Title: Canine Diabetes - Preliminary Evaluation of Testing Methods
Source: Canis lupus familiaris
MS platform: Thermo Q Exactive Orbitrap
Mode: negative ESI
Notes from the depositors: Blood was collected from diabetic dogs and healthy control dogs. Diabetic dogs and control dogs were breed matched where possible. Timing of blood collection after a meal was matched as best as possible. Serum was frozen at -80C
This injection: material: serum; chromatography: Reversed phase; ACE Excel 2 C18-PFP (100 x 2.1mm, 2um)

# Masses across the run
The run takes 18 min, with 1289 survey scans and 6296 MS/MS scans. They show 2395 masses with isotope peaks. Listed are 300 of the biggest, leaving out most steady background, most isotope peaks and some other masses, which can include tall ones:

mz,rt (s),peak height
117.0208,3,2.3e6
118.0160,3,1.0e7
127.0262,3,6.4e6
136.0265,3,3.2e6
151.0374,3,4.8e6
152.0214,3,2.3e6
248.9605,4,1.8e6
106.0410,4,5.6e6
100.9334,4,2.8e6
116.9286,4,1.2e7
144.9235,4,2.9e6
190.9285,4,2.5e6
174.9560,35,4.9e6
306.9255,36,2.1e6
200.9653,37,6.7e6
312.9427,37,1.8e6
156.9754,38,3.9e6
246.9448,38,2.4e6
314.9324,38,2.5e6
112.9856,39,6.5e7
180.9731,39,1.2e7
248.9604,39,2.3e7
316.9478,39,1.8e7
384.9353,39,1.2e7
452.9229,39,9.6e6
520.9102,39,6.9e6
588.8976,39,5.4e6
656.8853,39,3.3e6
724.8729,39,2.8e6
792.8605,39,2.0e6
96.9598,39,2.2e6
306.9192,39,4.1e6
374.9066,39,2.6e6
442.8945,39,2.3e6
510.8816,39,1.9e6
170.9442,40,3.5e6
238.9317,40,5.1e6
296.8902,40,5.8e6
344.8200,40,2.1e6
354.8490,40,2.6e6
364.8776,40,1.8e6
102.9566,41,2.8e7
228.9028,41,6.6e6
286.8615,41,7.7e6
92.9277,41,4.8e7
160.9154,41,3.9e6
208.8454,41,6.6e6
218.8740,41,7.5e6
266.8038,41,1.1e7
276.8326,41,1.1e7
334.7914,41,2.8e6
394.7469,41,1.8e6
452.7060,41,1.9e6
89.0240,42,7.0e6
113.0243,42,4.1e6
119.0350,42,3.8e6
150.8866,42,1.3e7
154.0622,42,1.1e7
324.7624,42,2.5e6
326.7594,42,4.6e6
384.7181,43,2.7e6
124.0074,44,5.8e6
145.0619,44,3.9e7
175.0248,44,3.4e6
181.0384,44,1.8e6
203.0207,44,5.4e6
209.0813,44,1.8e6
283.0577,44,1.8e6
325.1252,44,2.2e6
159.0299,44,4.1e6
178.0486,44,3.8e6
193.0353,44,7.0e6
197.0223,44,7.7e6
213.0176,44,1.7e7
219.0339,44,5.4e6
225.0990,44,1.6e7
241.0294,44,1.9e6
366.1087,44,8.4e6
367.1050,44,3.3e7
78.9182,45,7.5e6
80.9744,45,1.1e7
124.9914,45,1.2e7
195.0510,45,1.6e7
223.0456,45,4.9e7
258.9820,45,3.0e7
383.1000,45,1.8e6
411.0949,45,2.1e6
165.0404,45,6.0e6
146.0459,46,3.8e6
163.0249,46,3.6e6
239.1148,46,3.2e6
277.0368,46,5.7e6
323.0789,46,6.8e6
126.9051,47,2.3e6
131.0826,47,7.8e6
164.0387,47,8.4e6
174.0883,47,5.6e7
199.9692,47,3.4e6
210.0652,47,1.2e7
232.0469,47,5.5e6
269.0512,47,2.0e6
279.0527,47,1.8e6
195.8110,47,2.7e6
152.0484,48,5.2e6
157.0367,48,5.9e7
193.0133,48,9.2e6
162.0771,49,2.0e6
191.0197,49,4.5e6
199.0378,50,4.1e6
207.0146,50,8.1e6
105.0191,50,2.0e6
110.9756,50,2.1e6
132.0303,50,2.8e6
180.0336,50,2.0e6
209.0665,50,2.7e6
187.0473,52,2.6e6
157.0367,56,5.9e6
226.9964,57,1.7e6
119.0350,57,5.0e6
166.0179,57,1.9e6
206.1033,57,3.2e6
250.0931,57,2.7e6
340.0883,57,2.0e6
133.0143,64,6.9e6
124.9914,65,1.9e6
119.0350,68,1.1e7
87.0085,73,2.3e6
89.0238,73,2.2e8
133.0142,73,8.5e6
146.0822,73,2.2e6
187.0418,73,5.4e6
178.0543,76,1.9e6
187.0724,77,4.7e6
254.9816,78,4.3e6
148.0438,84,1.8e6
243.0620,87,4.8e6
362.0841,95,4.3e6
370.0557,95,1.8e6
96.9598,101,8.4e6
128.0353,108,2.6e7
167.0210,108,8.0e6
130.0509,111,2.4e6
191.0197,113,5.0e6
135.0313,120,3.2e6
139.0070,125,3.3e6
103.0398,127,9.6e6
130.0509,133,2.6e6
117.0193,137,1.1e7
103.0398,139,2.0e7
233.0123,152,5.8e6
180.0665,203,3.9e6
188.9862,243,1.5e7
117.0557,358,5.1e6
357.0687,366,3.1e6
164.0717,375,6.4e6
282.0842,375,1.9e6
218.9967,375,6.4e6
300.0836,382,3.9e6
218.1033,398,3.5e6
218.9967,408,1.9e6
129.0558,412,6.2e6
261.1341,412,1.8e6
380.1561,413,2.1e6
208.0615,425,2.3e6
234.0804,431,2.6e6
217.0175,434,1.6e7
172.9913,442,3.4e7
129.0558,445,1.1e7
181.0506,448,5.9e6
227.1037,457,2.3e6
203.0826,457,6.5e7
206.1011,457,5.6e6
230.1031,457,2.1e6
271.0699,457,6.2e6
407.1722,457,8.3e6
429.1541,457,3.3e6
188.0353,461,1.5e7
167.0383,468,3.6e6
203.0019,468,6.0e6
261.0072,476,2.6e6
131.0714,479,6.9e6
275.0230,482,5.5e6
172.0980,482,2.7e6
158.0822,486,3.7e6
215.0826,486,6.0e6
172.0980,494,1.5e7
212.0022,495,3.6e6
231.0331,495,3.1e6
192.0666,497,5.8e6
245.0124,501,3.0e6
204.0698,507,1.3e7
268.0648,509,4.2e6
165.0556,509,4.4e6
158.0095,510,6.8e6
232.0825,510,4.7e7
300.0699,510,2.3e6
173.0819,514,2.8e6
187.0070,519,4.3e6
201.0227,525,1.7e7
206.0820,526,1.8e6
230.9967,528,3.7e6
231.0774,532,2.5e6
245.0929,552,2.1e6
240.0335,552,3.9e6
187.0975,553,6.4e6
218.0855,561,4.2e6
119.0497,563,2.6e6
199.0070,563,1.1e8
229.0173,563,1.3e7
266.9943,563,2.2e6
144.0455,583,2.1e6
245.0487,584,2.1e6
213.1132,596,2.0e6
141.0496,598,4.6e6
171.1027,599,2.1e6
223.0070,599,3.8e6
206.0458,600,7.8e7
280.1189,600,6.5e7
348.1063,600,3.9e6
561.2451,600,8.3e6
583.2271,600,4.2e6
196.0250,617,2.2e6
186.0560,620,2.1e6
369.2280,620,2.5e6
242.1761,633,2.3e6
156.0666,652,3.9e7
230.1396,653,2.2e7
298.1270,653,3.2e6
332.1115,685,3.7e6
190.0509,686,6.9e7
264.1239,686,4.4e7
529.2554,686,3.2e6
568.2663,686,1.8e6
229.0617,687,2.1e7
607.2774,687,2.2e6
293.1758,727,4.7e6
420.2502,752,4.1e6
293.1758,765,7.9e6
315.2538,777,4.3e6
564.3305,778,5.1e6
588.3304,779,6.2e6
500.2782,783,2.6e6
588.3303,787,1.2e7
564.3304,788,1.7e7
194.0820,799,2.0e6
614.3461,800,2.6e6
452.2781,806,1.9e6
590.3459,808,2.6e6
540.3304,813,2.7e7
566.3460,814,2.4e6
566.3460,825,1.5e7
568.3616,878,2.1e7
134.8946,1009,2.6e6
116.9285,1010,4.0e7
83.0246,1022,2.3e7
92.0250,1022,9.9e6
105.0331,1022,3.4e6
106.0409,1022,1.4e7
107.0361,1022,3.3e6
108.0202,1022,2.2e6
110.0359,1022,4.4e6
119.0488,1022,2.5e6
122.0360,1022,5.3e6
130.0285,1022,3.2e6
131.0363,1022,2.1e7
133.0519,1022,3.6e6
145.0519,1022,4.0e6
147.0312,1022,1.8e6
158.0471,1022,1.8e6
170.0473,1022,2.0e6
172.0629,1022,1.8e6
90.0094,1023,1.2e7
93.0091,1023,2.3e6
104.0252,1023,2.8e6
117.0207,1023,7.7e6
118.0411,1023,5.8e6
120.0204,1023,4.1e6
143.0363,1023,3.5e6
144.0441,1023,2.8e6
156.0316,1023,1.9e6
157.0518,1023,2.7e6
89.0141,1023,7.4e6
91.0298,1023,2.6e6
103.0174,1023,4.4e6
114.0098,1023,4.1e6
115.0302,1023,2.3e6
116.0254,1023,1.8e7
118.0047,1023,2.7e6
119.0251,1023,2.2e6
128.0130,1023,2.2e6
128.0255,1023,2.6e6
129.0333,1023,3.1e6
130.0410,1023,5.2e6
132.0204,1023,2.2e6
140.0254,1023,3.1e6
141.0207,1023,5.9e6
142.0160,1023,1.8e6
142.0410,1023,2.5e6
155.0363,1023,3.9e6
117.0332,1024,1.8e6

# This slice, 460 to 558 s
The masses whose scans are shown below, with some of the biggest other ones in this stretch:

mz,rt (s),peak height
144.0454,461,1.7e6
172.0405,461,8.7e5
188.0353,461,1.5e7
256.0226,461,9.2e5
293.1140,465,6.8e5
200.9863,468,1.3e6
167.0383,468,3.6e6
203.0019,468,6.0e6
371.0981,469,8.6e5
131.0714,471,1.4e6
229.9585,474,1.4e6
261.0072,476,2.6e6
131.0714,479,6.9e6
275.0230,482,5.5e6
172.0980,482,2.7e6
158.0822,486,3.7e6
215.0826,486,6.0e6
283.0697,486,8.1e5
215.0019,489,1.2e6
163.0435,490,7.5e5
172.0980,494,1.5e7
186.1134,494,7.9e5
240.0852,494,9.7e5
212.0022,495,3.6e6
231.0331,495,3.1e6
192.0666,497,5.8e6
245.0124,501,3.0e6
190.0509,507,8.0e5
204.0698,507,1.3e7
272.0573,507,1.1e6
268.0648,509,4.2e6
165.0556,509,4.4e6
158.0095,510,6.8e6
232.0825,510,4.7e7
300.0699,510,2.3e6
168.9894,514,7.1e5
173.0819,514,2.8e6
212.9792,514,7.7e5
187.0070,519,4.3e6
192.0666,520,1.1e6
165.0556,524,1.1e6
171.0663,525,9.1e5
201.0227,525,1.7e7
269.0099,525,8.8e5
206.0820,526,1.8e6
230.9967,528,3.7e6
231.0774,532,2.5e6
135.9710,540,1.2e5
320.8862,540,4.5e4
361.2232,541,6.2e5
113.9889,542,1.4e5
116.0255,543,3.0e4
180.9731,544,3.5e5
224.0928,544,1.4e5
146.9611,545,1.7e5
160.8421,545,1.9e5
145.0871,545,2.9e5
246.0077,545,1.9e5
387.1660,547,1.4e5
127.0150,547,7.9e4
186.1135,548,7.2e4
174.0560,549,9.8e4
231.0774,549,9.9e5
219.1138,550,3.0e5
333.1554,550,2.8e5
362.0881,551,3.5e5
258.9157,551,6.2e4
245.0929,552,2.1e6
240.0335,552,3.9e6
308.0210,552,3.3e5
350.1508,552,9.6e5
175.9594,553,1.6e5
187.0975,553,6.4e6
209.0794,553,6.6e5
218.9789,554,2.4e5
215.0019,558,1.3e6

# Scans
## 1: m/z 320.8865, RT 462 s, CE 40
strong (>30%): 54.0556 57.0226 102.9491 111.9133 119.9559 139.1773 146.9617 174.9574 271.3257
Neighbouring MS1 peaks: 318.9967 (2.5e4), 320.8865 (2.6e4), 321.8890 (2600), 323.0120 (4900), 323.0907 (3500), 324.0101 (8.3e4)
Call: Likely inorganic or metal-containing ion. This scan alone may not settle the call.

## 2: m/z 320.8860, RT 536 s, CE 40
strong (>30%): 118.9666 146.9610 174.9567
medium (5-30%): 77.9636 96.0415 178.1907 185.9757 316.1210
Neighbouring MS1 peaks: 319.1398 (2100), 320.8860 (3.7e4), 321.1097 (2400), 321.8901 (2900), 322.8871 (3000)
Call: Likely inorganic or metal-containing ion. This scan alone may not settle the call.

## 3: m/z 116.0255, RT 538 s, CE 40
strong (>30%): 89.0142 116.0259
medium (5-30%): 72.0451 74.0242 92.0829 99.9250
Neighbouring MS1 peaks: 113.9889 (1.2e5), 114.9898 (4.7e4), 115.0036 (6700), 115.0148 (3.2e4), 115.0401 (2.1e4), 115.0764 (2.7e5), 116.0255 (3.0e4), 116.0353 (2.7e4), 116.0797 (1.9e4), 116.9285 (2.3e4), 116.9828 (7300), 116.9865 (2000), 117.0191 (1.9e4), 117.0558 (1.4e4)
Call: Likely formula C6H3N3 ([M-H]-, ion C6H2N3-). The spectrum may be mixed.

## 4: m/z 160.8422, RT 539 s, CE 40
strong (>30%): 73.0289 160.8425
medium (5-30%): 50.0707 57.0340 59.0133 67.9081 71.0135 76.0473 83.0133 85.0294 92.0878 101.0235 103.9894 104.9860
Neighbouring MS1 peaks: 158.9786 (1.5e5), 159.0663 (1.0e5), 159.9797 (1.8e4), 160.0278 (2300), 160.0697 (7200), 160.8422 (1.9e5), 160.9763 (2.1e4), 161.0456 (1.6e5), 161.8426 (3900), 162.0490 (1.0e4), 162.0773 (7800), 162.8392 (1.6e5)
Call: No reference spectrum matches. No formula scored well. The spectrum may be mixed.

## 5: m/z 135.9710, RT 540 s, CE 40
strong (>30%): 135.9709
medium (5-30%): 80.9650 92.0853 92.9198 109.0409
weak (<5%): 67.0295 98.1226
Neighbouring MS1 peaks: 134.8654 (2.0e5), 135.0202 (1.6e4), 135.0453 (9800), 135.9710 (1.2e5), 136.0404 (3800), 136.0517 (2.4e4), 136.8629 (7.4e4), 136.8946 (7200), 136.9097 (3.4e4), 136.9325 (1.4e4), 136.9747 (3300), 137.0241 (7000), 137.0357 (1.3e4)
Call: Tentative composition C2H2NO4S-.

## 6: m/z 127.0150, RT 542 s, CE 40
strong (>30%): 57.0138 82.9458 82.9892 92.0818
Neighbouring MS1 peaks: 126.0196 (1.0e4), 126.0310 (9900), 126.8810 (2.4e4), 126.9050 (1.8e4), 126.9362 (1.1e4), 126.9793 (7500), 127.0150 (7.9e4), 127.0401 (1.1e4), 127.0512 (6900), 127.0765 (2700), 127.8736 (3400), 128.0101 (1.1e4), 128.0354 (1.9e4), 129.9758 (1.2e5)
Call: Likely inorganic or metal-containing ion. This scan alone may not settle the call. The spectrum may be mixed.

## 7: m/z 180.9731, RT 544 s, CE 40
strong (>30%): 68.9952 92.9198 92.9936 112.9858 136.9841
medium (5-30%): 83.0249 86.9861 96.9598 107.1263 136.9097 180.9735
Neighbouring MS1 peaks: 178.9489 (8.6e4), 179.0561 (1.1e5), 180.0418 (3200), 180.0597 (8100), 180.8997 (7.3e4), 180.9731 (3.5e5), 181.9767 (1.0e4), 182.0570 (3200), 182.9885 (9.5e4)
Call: Likely inorganic or metal-containing ion.

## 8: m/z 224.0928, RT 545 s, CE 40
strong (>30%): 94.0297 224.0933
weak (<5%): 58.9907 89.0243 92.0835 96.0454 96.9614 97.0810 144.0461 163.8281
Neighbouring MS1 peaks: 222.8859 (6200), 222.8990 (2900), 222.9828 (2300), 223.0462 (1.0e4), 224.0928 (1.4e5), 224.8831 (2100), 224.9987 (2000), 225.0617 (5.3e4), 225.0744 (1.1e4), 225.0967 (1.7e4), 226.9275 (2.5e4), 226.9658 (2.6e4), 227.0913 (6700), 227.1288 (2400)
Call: Likely formula C11H15NO4 ([M-H]-, ion C11H14NO4-).
Fragment ions: 94.0297 C5H4NO- | 224.0933 C11H14NO4- (precursor)

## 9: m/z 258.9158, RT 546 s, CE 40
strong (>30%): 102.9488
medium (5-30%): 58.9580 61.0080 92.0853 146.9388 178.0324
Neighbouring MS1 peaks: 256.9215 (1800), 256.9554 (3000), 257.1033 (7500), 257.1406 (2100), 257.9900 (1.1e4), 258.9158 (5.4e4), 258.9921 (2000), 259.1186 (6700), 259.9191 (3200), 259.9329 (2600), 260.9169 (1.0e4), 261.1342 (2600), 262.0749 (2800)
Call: Likely inorganic or metal-containing ion.

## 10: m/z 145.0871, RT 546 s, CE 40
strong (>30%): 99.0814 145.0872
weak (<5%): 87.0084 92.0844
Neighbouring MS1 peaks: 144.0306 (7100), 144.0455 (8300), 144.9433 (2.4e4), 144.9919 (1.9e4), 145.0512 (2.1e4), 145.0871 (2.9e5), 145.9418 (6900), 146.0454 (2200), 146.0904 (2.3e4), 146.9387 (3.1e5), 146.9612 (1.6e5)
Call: Tentative composition C7H13O3-.
Fragment ions: 99.0814 C6H11O- loss of CH2O2 | 145.0872 C7H13O3- (precursor)

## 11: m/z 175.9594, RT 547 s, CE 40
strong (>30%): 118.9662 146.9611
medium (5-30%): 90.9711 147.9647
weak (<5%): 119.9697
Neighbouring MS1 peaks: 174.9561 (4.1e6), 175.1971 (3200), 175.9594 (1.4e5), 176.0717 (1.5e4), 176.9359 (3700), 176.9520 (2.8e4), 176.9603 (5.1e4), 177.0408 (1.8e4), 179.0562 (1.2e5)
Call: Likely inorganic or metal-containing ion.

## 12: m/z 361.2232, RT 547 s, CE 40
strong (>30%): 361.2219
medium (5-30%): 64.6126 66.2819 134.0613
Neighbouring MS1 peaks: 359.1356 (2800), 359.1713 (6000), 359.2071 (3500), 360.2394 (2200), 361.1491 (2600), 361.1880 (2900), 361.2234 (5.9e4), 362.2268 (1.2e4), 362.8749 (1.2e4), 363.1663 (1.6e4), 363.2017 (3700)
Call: Ion formula C18H33O7-; adduct and structure open. This scan alone may not settle the call.

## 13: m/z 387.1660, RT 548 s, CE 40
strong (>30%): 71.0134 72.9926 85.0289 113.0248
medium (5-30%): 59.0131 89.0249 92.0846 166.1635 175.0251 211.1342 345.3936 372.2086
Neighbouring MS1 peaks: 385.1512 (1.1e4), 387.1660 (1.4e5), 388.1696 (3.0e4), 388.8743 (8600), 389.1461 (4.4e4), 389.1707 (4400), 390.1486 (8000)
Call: Likely formula C18H28O9 ([M-H]-, ion C18H27O9-).
Fragment ions: 59.0131 C2H3O2- | 71.0134 C3H3O2- | 72.9926 C2HO3- | 85.0289 C4H5O2- | 89.0249 C3H5O3- | 113.0248 C5H5O3- | 175.0251 C6H7O6- | 211.1342 C12H19O3-

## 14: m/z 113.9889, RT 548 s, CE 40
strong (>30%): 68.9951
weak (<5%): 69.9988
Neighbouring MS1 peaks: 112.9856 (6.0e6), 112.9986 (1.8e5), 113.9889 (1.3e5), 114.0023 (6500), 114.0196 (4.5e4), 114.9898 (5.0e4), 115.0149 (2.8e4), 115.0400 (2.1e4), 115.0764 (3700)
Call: Likely Trifluoroacetic acid, O=C(O)C(F)(F)F (C2HF3O2, [M-H]-). Class: Carboxylic acids and derivatives. The selected precursor is its M+1 isotope peak.

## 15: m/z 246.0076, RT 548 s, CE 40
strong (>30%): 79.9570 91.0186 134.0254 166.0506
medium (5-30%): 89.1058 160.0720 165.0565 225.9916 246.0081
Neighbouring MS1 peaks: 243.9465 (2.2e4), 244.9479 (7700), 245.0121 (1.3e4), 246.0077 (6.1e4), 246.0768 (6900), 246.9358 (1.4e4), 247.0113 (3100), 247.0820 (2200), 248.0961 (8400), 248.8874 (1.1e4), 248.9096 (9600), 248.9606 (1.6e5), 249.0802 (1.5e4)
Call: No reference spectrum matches. No formula scored well. Mass differences fit SO3 to 166.0506.

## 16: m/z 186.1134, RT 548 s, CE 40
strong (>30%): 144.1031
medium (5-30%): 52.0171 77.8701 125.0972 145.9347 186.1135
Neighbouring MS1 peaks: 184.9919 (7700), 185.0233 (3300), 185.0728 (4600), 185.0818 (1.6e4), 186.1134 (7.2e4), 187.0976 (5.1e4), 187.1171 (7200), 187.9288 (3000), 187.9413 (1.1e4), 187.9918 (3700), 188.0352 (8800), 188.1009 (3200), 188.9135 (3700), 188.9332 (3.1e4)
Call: Likely formula C9H17NO3 ([M-H]-, ion C9H16NO3-). Class: Carboxylic acids and derivatives.
Fragment ions: 125.0972 C8H13O- loss of CH3NO2 | 144.1031 C7H14NO2- loss of C2H2O | 186.1135 C9H16NO3- (precursor)
Candidates for C9H17NO3 [M-H]-, with the chance of each: 2-acetamidoheptanoic acid, CCCCCC(NC(C)=O)C(=O)O, p=25% | 2-acetamido-5-methylhexanoic acid, CC(=O)NC(CCC(C)C)C(=O)O, p=5% | other, p=70%

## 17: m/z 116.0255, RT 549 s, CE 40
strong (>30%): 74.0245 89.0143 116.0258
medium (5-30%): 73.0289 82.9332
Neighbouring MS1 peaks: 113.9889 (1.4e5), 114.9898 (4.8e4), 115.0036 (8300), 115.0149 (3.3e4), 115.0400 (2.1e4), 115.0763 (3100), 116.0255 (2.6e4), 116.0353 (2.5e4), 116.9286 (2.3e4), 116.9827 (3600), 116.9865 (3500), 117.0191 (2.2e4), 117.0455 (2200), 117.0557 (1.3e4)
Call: Ion formula C6H2N3-; adduct and structure open. This scan alone may not settle the call.

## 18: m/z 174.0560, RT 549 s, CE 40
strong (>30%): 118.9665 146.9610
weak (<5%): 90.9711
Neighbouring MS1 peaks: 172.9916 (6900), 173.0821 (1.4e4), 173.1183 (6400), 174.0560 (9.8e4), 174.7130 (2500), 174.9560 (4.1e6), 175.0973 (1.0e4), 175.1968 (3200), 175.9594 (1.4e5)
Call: Likely formula C10H9NO2 ([M-H]-, ion C10H8NO2-). Much of the strong signal is not assigned to this ion.

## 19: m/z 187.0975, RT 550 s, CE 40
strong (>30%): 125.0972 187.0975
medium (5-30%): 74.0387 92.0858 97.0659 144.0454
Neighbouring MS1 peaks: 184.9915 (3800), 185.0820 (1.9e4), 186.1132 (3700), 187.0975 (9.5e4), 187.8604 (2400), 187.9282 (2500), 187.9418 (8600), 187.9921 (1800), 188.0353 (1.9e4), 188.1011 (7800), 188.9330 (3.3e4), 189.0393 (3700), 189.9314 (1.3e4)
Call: Likely formula C9H16O4 ([M-H]-, ion C9H15O4-).
Fragment ions: 97.0659 C6H9O- loss of C3H6O3 | 125.0972 C8H13O- loss of CH2O3 | 187.0975 C9H15O4- (precursor)
Candidates for C9H16O4 [M-H]-, with the chance of each: Azelaic acid, O=C(O)CCCCCCCC(=O)O, p=48% | other, p=52%

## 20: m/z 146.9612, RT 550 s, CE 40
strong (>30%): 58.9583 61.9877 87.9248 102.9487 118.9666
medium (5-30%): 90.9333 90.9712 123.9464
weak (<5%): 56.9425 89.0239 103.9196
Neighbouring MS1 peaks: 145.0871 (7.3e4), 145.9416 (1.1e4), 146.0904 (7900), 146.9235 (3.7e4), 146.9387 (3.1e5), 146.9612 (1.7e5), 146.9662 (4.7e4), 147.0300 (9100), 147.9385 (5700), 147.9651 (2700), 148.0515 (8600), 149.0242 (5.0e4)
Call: Likely inorganic or metal-containing ion. The spectrum may be mixed.

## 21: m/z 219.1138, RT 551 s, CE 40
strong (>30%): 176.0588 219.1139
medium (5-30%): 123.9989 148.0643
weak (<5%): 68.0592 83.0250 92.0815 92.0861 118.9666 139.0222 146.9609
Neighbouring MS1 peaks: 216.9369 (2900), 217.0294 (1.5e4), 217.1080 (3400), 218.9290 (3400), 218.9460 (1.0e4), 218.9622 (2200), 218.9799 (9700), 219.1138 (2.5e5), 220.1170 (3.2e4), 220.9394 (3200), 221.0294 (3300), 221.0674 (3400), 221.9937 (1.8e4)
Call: Likely formula C12H16N2O2 ([M-H]-, ion C12H15N2O2-).
Fragment ions: 176.0588 C9H8N2O2-• | 219.1139 C12H15N2O2- (precursor)

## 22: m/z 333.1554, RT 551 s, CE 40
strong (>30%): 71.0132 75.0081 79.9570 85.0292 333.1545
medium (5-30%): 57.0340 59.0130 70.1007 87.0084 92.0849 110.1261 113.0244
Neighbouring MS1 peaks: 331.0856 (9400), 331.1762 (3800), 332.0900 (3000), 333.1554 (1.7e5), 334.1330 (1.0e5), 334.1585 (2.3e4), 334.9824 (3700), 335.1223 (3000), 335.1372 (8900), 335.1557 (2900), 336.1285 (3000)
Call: Likely formula C15H26O8 ([M-H]-, ion C15H25O8-).
Fragment ions: 57.0340 C3H5O- | 59.0130 C2H3O2- | 71.0132 C3H3O2- | 75.0081 C2H3O3- | 85.0292 C4H5O2- | 87.0084 C3H3O3- | 113.0244 C5H5O3- | 333.1545 C15H25O8- (precursor)

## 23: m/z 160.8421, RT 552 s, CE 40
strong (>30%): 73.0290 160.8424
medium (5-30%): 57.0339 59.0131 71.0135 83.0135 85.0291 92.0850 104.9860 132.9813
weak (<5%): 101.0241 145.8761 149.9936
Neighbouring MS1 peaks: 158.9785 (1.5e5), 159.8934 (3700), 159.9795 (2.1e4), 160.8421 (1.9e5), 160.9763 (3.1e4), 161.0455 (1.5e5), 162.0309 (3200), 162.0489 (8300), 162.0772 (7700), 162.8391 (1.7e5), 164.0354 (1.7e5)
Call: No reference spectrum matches. No formula scored well. The spectrum may be mixed.

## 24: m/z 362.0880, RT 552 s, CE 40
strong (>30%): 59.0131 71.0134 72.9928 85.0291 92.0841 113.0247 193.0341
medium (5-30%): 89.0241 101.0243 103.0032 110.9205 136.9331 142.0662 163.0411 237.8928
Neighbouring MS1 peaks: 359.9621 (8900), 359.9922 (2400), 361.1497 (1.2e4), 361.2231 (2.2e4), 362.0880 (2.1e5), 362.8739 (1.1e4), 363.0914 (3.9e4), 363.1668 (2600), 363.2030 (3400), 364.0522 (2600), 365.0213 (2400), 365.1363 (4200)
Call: Likely formula C17H17NO8 ([M-H]-, ion C17H16NO8-).
Fragment ions: 59.0131 C2H3O2- | 71.0134 C3H3O2- | 72.9928 C2HO3- | 85.0291 C4H5O2- | 89.0241 C3H5O3- | 101.0243 C4H5O3- | 103.0032 C3H3O4- | 113.0247 C5H5O3- | 142.0662 C10H8N- | 163.0411 C9H7O3-

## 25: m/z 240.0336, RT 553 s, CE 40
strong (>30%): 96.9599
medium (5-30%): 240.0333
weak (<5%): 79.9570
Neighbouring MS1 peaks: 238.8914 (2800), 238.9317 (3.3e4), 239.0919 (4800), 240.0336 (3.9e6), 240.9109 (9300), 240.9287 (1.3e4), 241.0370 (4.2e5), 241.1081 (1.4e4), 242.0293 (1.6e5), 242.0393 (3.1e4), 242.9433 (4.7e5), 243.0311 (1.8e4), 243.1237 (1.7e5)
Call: Likely formula C10H11NO4S ([M-H]-, ion C10H10NO4S-). Class: Indoles and derivatives.
Fragment ions: 96.9599 HO4S- | 240.0333 C10H10NO4S- (precursor)
Candidates for C10H11NO4S [M-H]-, with the chance of each: O=S(=O)(O)OCCc1c[nH]c2ccccc12 (in silico), p=11% | O=S(=O)(O)OCCc1cc2ccccc2[nH]1 (in silico), p=5% | other, p=84%

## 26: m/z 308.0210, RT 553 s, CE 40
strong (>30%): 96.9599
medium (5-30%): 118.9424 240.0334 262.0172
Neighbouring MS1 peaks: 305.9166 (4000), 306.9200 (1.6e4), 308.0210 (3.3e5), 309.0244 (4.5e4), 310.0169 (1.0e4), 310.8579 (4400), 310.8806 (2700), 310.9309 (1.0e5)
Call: Elutes with scan 25, and the two masses fit one molecule, C10H11NO4S, as [M-H]- there and [M-H+HCOONa]- here. So this ion is probably C11H11NNaO6S-.
Fragment ions: 96.9599 HO4S- | 240.0334 C10H10NO4S- loss of CHNaO2

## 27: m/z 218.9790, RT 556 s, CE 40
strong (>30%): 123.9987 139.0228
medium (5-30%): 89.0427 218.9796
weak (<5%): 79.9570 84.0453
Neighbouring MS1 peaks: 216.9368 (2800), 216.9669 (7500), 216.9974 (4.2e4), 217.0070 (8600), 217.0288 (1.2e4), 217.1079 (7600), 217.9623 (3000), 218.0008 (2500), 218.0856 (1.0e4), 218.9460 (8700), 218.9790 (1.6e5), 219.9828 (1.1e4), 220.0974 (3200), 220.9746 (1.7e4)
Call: Tentative composition C7H7O4S2-.
Fragment ions: 123.9987 C6H4OS-• | 139.0228 C7H7OS- loss of SO3 | 218.9796 C7H7O4S2- (precursor)

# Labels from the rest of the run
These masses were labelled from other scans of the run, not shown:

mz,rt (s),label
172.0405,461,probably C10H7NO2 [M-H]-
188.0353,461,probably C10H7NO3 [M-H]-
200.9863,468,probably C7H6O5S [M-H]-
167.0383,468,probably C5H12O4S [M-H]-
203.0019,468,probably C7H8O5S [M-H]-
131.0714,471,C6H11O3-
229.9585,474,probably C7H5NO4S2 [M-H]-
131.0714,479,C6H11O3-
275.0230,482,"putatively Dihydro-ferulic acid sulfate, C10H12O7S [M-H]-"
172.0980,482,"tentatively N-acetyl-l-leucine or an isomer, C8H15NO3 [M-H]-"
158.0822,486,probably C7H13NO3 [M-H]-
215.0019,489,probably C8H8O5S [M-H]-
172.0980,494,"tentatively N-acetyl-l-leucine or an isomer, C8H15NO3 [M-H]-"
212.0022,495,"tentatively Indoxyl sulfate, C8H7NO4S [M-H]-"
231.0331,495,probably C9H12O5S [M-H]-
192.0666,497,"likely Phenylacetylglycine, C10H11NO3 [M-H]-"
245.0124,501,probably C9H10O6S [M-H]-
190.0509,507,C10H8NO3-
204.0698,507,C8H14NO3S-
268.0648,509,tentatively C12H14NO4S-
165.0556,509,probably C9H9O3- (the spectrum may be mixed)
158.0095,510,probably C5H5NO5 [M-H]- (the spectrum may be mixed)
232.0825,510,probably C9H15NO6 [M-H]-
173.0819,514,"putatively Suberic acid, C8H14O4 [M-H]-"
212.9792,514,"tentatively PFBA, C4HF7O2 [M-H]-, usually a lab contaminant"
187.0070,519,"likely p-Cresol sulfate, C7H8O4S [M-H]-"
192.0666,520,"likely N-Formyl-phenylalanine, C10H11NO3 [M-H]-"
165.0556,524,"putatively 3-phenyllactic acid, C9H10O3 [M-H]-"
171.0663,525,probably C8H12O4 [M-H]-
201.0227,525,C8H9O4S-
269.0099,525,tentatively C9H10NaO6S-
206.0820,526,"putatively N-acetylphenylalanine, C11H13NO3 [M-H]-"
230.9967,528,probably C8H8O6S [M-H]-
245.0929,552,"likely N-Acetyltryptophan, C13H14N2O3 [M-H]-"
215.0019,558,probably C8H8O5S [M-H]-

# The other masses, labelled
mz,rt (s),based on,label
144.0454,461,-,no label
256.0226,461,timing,probably [M-H+HCOONa]- of the molecule that gives 188.0353 (C10H7NO3)
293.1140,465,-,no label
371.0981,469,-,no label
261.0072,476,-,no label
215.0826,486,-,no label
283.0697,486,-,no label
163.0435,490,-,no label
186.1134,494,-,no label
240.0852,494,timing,probably [M-H+HCOONa]- of the molecule that gives 172.0980 (tentatively N-acetyl-l-leucine or an isomer)
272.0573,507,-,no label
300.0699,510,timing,probably [M-H+HCOONa]- of the molecule that gives 232.0825 (C9H15NO6)
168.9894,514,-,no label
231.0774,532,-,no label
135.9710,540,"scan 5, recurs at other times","tentatively C2H2NO4S- (perhaps background, or a peak's tail)"
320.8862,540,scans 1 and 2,probably an inorganic or metal-containing ion
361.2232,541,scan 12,probably C18H33O7-
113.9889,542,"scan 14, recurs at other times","perhaps an isotope peak of C2F3O2- (perhaps background, or a peak's tail)"
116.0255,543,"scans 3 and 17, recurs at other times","probably C6H3N3 [M-H]- (the spectrum may be mixed) (perhaps background, or a peak's tail)"
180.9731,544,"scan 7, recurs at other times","probably an inorganic or metal-containing ion (perhaps background, or a peak's tail)"
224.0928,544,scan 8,probably C11H15NO4 [M-H]-
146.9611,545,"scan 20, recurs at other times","probably an inorganic or metal-containing ion (perhaps background, or a peak's tail)"
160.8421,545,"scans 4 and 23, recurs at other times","no label (perhaps background, or a peak's tail)"
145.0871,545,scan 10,tentatively C7H13O3-
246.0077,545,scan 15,no label
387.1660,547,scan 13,probably C18H28O9 [M-H]-
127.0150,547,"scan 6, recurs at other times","probably an inorganic or metal-containing ion (perhaps background, or a peak's tail)"
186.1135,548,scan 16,probably C9H17NO3 [M-H]-
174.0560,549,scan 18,probably C10H9NO2 [M-H]- (the spectrum may be mixed)
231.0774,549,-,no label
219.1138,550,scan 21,probably C12H16N2O2 [M-H]-
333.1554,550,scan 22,probably C15H26O8 [M-H]-
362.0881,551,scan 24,probably C17H17NO8 [M-H]-
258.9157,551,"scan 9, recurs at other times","probably an inorganic or metal-containing ion (perhaps background, or a peak's tail)"
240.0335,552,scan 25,probably C10H11NO4S [M-H]-
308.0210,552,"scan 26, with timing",probably [M-H+HCOONa]- of the molecule that gives 240.0335 (C10H11NO4S)
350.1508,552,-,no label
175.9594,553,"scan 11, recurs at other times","probably an inorganic or metal-containing ion (perhaps background, or a peak's tail)"
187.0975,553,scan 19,probably C9H16O4 [M-H]-
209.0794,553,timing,probably [M+Na-2H]- of the molecule that gives 187.0975 (C9H16O4)
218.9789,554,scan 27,tentatively C7H7O4S2-

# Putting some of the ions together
- At 461 s, 2 masses probably come from one molecule, C10H7NO3: 188.0353 [M-H]- and 256.0226 [M-H+HCOONa]-.
- At 494 s, 2 masses probably come from one molecule, tentatively N-acetyl-l-leucine or an isomer (C8H15NO3): 172.0980 [M-H]- and 240.0852 [M-H+HCOONa]-.
- At 510 s, 2 masses probably come from one molecule, C9H15NO6: 232.0825 [M-H]- and 300.0699 [M-H+HCOONa]-.
- At 552 s, 2 masses probably come from one molecule, C10H11NO4S: 240.0335 [M-H]- and 308.0210 [M-H+HCOONa]-.
- At 553 s, 2 masses probably come from one molecule, C9H16O4: 187.0975 [M-H]- and 209.0794 [M+Na-2H]-.